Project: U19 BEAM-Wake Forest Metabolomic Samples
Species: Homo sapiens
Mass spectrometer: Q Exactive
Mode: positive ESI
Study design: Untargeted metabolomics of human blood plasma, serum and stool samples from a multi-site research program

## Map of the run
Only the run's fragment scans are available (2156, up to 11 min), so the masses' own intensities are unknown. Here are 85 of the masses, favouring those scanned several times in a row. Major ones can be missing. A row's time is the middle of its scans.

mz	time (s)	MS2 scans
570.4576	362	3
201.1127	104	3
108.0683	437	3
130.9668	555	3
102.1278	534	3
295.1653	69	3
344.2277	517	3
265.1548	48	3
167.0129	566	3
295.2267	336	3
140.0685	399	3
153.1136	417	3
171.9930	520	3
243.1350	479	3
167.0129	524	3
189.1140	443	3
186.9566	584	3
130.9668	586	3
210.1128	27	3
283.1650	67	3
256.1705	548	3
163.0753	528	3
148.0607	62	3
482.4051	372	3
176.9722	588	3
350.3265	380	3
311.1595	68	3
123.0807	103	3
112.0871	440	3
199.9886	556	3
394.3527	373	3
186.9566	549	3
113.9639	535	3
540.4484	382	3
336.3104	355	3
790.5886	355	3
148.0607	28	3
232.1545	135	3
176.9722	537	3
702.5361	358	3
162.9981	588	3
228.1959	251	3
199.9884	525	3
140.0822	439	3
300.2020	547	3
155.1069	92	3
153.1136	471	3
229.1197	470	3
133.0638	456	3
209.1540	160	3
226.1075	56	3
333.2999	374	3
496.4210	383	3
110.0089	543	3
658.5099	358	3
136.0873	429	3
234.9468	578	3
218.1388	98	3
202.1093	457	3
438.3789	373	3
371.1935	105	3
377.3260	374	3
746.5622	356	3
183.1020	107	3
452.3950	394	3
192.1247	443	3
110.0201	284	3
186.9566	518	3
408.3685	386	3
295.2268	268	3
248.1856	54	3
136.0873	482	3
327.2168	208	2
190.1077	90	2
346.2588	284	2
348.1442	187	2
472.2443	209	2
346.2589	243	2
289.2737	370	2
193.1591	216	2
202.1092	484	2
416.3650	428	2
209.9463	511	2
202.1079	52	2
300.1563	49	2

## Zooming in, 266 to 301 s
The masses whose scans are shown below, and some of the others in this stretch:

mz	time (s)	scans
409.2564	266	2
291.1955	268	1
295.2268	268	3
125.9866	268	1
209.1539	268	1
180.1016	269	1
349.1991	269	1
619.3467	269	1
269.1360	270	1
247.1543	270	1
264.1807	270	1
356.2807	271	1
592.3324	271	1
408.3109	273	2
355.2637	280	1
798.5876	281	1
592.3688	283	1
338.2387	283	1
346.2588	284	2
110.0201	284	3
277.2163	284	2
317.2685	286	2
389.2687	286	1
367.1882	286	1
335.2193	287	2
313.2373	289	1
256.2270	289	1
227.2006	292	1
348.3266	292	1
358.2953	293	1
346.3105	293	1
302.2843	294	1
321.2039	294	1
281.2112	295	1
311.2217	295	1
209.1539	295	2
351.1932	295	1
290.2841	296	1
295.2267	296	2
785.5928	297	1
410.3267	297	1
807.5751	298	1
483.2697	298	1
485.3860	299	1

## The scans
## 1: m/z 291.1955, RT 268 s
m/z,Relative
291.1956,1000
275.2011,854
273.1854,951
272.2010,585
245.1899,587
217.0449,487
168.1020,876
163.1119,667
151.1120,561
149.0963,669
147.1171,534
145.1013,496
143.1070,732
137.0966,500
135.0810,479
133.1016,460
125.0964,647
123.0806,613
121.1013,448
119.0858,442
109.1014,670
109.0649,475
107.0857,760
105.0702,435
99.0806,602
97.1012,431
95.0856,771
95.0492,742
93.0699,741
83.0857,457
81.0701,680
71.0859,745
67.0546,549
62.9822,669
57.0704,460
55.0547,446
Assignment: Ion C18H27O3+, likely [M+H]+ of C18H26O3; structure open.
Peak assignments: 55.0547 C4H7+; 57.0704 C4H9+; 67.0546 C5H7+; 71.0859 C5H11+; 81.0701 C6H9+; 83.0857 C6H11+; 93.0699 C7H9+; 95.0492 C6H7O+; 95.0856 C7H11+; 97.1012 C7H13+; 99.0806 C6H11O+; 105.0702 C8H9+; 107.0857 C8H11+; 109.0649 C7H9O+; 109.1014 C8H13+; 119.0858 C9H11+; 121.1013 C9H13+; 123.0806 C8H11O+; 125.0964 C8H13O+; 133.1016 C10H13+; 135.0810 C9H11O+; 137.0966 C9H13O+; 143.1070 C8H15O2+; 145.1013 C11H13+; 147.1171 C11H15+; 149.0963 C10H13O+; 151.1120 C10H15O+; 163.1119 C11H15O+; 245.1899 C17H25O+ (loss of CH2O2); 273.1854 C18H25O2+ (loss of H2O); 291.1956 C18H27O3+ precursor

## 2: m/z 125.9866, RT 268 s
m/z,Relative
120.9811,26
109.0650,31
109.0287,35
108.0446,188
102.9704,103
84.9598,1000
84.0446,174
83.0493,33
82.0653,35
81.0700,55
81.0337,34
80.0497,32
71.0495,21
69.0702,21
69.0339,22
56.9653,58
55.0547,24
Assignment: Probably not a sample metabolite as such: calcium adduct ion, CaC3H4NO2+.

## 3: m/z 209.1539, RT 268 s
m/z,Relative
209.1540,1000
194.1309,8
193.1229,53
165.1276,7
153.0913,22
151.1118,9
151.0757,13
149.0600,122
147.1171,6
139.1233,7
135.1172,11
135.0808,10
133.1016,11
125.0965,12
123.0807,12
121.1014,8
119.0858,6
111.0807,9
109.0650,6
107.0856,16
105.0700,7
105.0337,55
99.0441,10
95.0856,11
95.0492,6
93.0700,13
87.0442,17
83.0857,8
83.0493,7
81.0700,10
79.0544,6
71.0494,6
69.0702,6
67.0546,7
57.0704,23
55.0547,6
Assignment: Ion C13H21O2+, likely [M+H]+ of C13H20O2; structure open.
Chance of each structure for C13H20O2 [M+H]+: 12% CC(=O)C=CC12OC1(C)CCCC2(C)C; 6% CC1=CC(=O)CC(C)(C)C1C=CC(C)O; 82% other
Peak assignments: 55.0547 C4H7+; 57.0704 C4H9+; 67.0546 C5H7+; 69.0702 C5H9+; 71.0494 C4H7O+; 79.0544 C6H7+; 81.0700 C6H9+; 83.0493 C5H7O+; 83.0857 C6H11+; 87.0442 C4H7O2+; 93.0700 C7H9+; 95.0492 C6H7O+; 95.0856 C7H11+; 99.0441 C5H7O2+; 105.0337 C7H5O+; 105.0700 C8H9+; 107.0856 C8H11+; 109.0650 C7H9O+; 111.0807 C7H11O+ (loss of C6H10O); 119.0858 C9H11+ (loss of C4H10O2); 121.1014 C9H13+ (loss of C4H8O2); 123.0807 C8H11O+ (loss of C5H10O); 125.0965 C8H13O+ (loss of C5H8O); 133.1016 C10H13+ (loss of C3H8O2); 135.0808 C9H11O+ (loss of C4H10O); 135.1172 C10H15+ (loss of C3H6O2); 147.1171 C11H15+ (loss of C2H6O2); 151.0757 C9H11O2+ (loss of C4H10); 151.1118 C10H15O+ (loss of C3H6O); 153.0913 C9H13O2+ (loss of C4H8); 165.1276 C11H17O+ (loss of C2H4O); 193.1229 C12H17O2+ (loss of CH4); 209.1540 C13H21O2+ precursor

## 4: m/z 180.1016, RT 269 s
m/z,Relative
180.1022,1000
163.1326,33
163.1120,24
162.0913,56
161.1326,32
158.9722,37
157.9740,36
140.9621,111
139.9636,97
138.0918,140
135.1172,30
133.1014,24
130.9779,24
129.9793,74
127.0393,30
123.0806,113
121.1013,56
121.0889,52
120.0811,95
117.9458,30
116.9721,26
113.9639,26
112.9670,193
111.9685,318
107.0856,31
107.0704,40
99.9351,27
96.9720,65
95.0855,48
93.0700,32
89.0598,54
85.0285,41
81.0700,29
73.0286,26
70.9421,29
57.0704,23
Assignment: Ion C10H14NO2+, likely [M+H]+ of C10H13NO2; structure open.

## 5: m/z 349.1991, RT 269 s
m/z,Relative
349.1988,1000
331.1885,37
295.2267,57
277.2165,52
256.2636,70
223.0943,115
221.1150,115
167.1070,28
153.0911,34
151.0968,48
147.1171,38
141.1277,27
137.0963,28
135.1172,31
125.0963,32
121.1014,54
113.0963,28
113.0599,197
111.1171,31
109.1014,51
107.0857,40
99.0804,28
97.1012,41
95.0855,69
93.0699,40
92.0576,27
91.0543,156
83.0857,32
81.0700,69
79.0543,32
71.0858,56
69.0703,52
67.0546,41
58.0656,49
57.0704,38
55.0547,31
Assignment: Ion C18H30NaO5+, likely [M+Na]+ of C18H30O5; structure open. A better scan would help confirm this.
Peak assignments: 55.0547 C4H7+; 57.0704 C4H9+; 67.0546 C5H7+; 69.0703 C5H9+; 71.0858 C5H11+; 79.0543 C6H7+; 81.0700 C6H9+; 83.0857 C6H11+; 91.0543 C7H7+; 93.0699 C7H9+; 95.0855 C7H11+; 97.1012 C7H13+; 99.0804 C6H11O+; 107.0857 C8H11+; 109.1014 C8H13+; 111.1171 C8H15+; 113.0599 C6H9O2+; 113.0963 C7H13O+; 121.1014 C9H13+; 125.0963 C8H13O+; 135.1172 C10H15+; 137.0963 C9H13O+; 141.1277 C9H17O+; 147.1171 C11H15+; 151.0968 C6H15O4+; 153.0911 C9H13O2+; 167.1070 C10H15O2+; 221.1150 C11H18NaO3+; 223.0943 C10H16NaO4+; 331.1885 C18H28NaO4+ (loss of H2O); 349.1988 C18H30NaO5+ precursor

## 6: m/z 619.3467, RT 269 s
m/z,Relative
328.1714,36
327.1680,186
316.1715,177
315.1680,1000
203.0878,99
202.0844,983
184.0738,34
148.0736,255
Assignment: [M+Na]+ of C33H48N4O6, probably Stercobilinogen, CCC1C(=O)NC(Cc2[nH]c(Cc3[nH]c(CC4NC(=O)C(C)C4CC)c(C)c3CCC(=O)O)c(CCC(=O)O)c2C)C1C.
Chance of each structure for C33H48N4O6 [M+Na]+: 77% Stercobilinogen, CCC1C(=O)NC(Cc2[nH]c(Cc3[nH]c(CC4NC(=O)C(C)C4CC)c(C)c3CCC(=O)O)c(CCC(=O)O)c2C)C1C; 23% other
Peak assignments: 148.0736 C7H11NNaO+; 202.0844 C10H13NNaO2+; 315.1680 C16H24N2NaO3+; 327.1680 C17H24N2NaO3+

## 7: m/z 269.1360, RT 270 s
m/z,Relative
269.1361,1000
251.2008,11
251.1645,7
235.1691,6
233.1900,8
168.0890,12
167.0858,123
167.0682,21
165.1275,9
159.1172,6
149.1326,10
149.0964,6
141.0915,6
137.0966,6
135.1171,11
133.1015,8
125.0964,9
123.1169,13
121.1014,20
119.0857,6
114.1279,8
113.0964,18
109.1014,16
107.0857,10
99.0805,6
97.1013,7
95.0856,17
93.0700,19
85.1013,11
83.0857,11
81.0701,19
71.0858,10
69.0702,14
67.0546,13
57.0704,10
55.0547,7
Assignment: Tentative composition C12H22NaO5+.
Peak assignments: 55.0547 C4H7+; 57.0704 C4H9+; 67.0546 C5H7+; 69.0702 C5H9+; 71.0858 C5H11+; 81.0701 C6H9+; 83.0857 C6H11+; 85.1013 C6H13+; 93.0700 C7H9+; 95.0856 C7H11+; 97.1013 C7H13+; 99.0805 C6H11O+; 107.0857 C8H11+; 109.1014 C8H13+; 113.0964 C7H13O+; 119.0857 C9H11+; 121.1014 C9H13+; 123.1169 C9H15+; 125.0964 C8H13O+; 133.1015 C10H13+; 135.1171 C10H15+; 137.0966 C9H13O+; 141.0915 C8H13O2+; 149.0964 C10H13O+; 149.1326 C11H17+; 165.1275 C11H17O+; 167.0682 C7H12NaO3+; 269.1361 C12H22NaO5+ precursor

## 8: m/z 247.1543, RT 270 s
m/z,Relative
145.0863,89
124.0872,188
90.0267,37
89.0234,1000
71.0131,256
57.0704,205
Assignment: [M+H]+ of C12H22O5; best candidate, uncertain: dibutyl (s)-malate, CCCCOC(=O)CC(O)C(=O)OCCCC.
Chance of each structure for C12H22O5 [M+H]+: 67% dibutyl (s)-malate, CCCCOC(=O)CC(O)C(=O)OCCCC; 33% other
Peak assignments: 57.0704 C4H9+; 71.0131 C3H3O2+; 89.0234 C3H5O3+; 145.0863 C7H13O3+

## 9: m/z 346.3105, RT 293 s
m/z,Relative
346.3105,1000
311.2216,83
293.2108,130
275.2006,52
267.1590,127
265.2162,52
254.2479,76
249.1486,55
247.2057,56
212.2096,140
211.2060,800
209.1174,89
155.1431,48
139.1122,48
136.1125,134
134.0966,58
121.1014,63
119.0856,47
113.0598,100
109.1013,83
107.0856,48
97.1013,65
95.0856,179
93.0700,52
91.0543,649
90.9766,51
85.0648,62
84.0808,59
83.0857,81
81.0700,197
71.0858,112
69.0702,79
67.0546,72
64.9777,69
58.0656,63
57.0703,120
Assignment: Ion C23H40NO+, likely [M]+ of C23H40NO; structure open.
Chance of each structure for C23H40NO [M]+: 19% CCCCCCCCCC(=O)CCCC[N+](C)(C)Cc1ccccc1 (in silico); 81% other
Peak assignments: 57.0703 C4H9+; 58.0656 C3H8N+; 67.0546 C5H7+; 69.0702 C5H9+; 71.0858 C5H11+; 81.0700 C6H9+; 83.0857 C6H11+; 84.0808 C5H10N+; 85.0648 C5H9O+; 91.0543 C7H7+; 93.0700 C7H9+; 95.0856 C7H11+; 97.1013 C7H13+; 107.0856 C8H11+; 109.1013 C8H13+; 119.0856 C9H11+; 121.1014 C9H13+; 134.0966 C9H12N+; 136.1125 C9H14N+; 139.1122 C9H15O+; 155.1431 C10H19O+; 211.2060 C14H27O+; 247.2057 C17H27O+ (loss of C6H13N); 254.2479 C16H32NO+ (loss of C7H8); 346.3105 C23H40NO+ precursor

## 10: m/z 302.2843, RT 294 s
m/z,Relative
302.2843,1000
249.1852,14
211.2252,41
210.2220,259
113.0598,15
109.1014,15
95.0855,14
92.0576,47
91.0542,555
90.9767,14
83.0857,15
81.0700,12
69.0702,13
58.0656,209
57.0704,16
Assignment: Ion C21H36N+, likely [M]+ of C21H36N; structure open.
Chance of each structure for C21H36N [M]+: 23% C=CCCCCCCCCCC[N+](C)(C)Cc1ccccc1 (in silico); 77% other
Peak assignments: 58.0656 C3H8N+; 91.0542 C7H7+; 210.2220 C14H28N+ (loss of C7H8); 302.2843 C21H36N+ precursor

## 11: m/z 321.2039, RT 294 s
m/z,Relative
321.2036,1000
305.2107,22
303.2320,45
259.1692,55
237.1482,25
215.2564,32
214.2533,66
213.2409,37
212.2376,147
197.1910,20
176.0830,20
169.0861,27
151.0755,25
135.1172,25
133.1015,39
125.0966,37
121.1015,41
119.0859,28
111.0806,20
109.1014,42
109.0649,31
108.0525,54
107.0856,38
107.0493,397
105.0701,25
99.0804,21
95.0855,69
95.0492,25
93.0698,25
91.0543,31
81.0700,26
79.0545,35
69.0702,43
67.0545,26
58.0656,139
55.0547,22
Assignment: Ion C17H30NaO4+, likely [M+Na]+ of C17H30O4; structure open. This ion alone may not settle the call.
Peak assignments: 55.0547 C4H7+; 67.0545 C5H7+; 69.0702 C5H9+; 79.0545 C6H7+; 81.0700 C6H9+; 91.0543 C7H7+; 93.0698 C7H9+; 95.0492 C6H7O+; 95.0855 C7H11+; 99.0804 C6H11O+; 105.0701 C8H9+; 107.0493 C7H7O+; 107.0856 C8H11+; 109.0649 C7H9O+; 109.1014 C8H13+; 111.0806 C7H11O+; 119.0859 C9H11+; 121.1015 C9H13+; 125.0966 C8H13O+; 133.1015 C10H13+; 135.1172 C10H15+; 151.0755 C9H11O2+; 169.0861 C9H13O3+; 197.1910 C13H25O+; 237.1482 C14H21O3+; 321.2036 C17H30NaO4+ precursor

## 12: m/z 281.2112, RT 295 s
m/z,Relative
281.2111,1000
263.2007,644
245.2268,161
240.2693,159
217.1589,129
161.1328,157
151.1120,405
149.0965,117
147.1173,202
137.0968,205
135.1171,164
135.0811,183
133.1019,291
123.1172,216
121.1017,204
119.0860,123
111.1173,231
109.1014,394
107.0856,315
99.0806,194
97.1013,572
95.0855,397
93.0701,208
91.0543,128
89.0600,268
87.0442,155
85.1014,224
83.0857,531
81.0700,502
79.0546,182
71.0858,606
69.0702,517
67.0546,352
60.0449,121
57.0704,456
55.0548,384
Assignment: The ion is C17H29O3+.
Peak assignments: 55.0548 C4H7+; 57.0704 C4H9+; 67.0546 C5H7+; 69.0702 C5H9+; 71.0858 C5H11+; 79.0546 C6H7+; 81.0700 C6H9+; 83.0857 C6H11+; 85.1014 C6H13+; 87.0442 C4H7O2+; 91.0543 C7H7+; 93.0701 C7H9+; 95.0855 C7H11+; 97.1013 C7H13+; 99.0806 C6H11O+; 107.0856 C8H11+; 109.1014 C8H13+; 111.1173 C8H15+; 119.0860 C9H11+; 121.1017 C9H13+; 123.1172 C9H15+; 133.1019 C10H13+; 135.0811 C9H11O+; 135.1171 C10H15+; 137.0968 C9H13O+; 147.1173 C11H15+; 149.0965 C10H13O+; 151.1120 C10H15O+; 161.1328 C12H17+; 217.1589 C15H21O+; 263.2007 C17H27O2+ (loss of H2O); 281.2111 C17H29O3+ precursor

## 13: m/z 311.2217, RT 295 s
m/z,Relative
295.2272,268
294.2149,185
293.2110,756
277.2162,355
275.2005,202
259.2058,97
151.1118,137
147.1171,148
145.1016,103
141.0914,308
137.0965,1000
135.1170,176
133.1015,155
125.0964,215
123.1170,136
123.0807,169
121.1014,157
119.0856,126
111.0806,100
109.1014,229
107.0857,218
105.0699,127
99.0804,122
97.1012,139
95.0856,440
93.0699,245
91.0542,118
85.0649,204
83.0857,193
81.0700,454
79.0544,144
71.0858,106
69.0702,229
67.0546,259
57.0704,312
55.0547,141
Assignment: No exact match. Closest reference: FA 18:2;O ([M+H]+ 297.2424), shifted by +13.9793 (+O -H2). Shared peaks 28, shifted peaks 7. Ion C18H31O4+, neutral C18H30O4. The formula is firmer than the structure.
Peak assignments: 55.0547 C4H7+; 57.0704 C4H9+; 67.0546 C5H7+; 69.0702 C5H9+; 71.0858 C5H11+; 79.0544 C6H7+; 81.0700 C6H9+; 83.0857 C6H11+; 85.0649 C5H9O+; 91.0542 C7H7+; 93.0699 C7H9+; 95.0856 C7H11+; 97.1012 C7H13+; 99.0804 C6H11O+; 105.0699 C8H9+; 107.0857 C8H11+; 109.1014 C8H13+; 111.0806 C7H11O+; 119.0856 C9H11+; 121.1014 C9H13+; 123.0807 C8H11O+; 123.1170 C9H15+; 125.0964 C8H13O+; 133.1015 C10H13+; 135.1170 C10H15+; 137.0965 C9H13O+; 145.1016 C11H13+; 147.1171 C11H15+; 151.1118 C10H15O+; 275.2005 C18H27O2+ (loss of 2 H2O); 293.2110 C18H29O3+ (loss of H2O)

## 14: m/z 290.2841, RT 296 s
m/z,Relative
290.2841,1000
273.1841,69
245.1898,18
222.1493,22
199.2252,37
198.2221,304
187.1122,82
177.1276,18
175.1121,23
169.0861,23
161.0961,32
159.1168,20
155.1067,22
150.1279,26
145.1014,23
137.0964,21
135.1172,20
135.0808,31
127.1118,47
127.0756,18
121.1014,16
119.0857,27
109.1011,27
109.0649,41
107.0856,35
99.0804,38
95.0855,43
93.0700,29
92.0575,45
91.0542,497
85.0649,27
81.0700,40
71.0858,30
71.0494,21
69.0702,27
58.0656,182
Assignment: The ion is C20H36N+.
Peak assignments: 58.0656 C3H8N+; 69.0702 C5H9+; 71.0858 C5H11+; 81.0700 C6H9+; 91.0542 C7H7+; 93.0700 C7H9+; 95.0855 C7H11+; 107.0856 C8H11+; 109.1011 C8H13+; 119.0857 C9H11+; 135.1172 C10H15+; 145.1014 C11H13+; 150.1279 C10H16N+; 159.1168 C12H15+; 198.2221 C13H28N+ (loss of C7H8); 290.2841 C20H36N+ precursor

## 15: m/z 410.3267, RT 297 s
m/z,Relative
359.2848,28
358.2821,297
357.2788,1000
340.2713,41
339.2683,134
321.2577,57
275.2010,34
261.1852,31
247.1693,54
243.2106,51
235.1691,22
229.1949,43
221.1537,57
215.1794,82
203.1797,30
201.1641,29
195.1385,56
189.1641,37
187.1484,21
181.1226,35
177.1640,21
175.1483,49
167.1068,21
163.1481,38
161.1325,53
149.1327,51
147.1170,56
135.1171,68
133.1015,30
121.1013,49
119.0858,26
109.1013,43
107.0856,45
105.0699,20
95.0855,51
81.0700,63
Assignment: Deoxycholic acid, C24H40O4, [M+NH4]+, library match (level 2). SMILES CC(CCC(=O)O)C1CCC2C3CCC4CC(O)CCC4(C)C3CC(O)C12C Alternative with the same formula: ChenoDeoxyCholic acid (CC(CCC(=O)O)C1CCC2C3C(O)CC4CC(O)CCC4(C)C3CCC12C).
Peak assignments: 81.0700 C6H9+; 95.0855 C7H11+; 105.0699 C8H9+; 107.0856 C8H11+; 109.1013 C8H13+; 119.0858 C9H11+; 121.1013 C9H13+; 133.1015 C10H13+; 135.1171 C10H15+; 147.1170 C11H15+; 149.1327 C11H17+; 161.1325 C12H17+; 163.1481 C12H19+; 175.1483 C13H19+; 181.1226 C11H17O2+; 187.1484 C14H19+; 189.1641 C14H21+; 195.1385 C12H19O2+; 201.1641 C15H21+; 215.1794 C16H23+; 221.1537 C14H21O2+; 321.2577 C24H33+; 339.2683 C24H35O+; 357.2788 C24H37O2+ (loss of 2 H2O + NH3)

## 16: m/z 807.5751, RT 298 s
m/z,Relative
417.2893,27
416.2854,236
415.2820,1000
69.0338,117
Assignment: Comes out with scan 15, and the two masses fit one molecule, C24H40O4, as [M+NH4]+ there and [2M+Na]+ here. The ion is then C48H80NaO8+.
Peak assignments: 69.0338 C4H5O+; 415.2820 C24H40NaO4+

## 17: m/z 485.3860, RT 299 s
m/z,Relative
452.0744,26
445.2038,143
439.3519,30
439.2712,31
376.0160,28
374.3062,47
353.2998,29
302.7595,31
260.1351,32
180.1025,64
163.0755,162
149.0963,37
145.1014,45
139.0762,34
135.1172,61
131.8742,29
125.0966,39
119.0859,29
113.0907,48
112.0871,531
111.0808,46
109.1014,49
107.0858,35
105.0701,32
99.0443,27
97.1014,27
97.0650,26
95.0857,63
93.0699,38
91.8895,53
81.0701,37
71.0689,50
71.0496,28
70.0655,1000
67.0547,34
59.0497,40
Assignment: Low-mass fragments fit 135.1172 C10H15+, 112.0871 C5H10N3+, 95.0857 C7H11+, 70.0655 C4H8N+. Commonly read as 70.0655 (proline immonium), though other structures fit. No confident formula. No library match.

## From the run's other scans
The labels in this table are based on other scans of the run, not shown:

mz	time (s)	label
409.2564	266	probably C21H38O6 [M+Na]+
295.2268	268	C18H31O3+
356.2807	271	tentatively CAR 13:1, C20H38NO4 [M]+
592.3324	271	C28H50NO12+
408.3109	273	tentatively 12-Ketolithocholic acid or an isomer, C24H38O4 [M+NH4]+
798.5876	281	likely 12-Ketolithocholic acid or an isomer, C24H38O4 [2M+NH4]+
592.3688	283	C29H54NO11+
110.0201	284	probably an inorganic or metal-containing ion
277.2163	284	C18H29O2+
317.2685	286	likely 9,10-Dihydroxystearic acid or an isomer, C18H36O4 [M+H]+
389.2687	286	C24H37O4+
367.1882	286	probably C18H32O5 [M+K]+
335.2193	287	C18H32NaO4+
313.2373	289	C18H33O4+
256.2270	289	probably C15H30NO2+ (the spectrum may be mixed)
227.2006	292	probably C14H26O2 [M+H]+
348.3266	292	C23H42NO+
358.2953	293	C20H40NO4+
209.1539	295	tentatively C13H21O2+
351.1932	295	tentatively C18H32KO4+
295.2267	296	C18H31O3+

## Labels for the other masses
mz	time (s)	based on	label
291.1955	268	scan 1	probably C18H26O3 [M+H]+
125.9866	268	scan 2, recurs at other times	probably a calcium adduct ion (perhaps background, or a peak's tail)
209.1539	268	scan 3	probably C13H20O2 [M+H]+
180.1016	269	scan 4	probably C10H13NO2 [M+H]+
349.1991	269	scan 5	probably C18H30O5 [M+Na]+
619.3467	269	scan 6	likely Stercobilinogen, C33H48N4O6 [M+Na]+
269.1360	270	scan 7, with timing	probably [M+Na]+ of the molecule that gives 247.1543 (tentatively dibutyl (s)-malate), usually a lab contaminant
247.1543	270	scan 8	tentatively dibutyl (s)-malate, C12H22O5 [M+H]+, usually a lab contaminant
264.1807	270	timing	probably [M+NH4]+ of the molecule that gives 247.1543 (tentatively dibutyl (s)-malate), usually a lab contaminant
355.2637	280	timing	probably [M+H-2H2O]+ of the molecule that gives 798.5876 (likely 12-Ketolithocholic acid or an isomer)
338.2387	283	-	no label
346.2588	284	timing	probably [M+NH4]+ of the molecule that gives 367.1882 (C18H32O5)
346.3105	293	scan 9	probably C23H40NO [M]+
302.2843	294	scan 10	probably C21H36N [M]+
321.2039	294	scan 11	probably C17H30O4 [M+Na]+
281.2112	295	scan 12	C17H29O3+
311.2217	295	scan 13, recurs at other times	probably C18H30O4 [M+H]+ (perhaps background, or a peak's tail)
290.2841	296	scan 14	C20H36N+
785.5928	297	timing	probably [2M+H]+ of the molecule that gives 410.3267 (putatively Deoxycholic acid or an isomer)
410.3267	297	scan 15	putatively Deoxycholic acid or an isomer, C24H40O4 [M+NH4]+
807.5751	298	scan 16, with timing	probably [2M+Na]+ of the molecule that gives 410.3267 (putatively Deoxycholic acid or an isomer)
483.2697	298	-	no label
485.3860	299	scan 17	no label

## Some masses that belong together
- At 270 s, 3 masses probably come from one molecule, tentatively dibutyl (s)-malate (C12H22O5), usually a lab contaminant: 247.1543 [M+H]+, 269.1360 [M+Na]+ and 264.1807 [M+NH4]+.
- At 281 s, 2 masses probably come from one molecule, likely 12-Ketolithocholic acid or an isomer (C24H38O4): 798.5876 [2M+NH4]+ and 355.2637 [M+H-2H2O]+.
- At 286 s, 2 masses probably come from one molecule, C18H32O5: 367.1882 [M+K]+ and 346.2588 [M+NH4]+.
- At 297 s, 3 masses probably come from one molecule, putatively Deoxycholic acid or an isomer (C24H40O4): 410.3267 [M+NH4]+, 785.5928 [2M+H]+ and 807.5751 [2M+Na]+.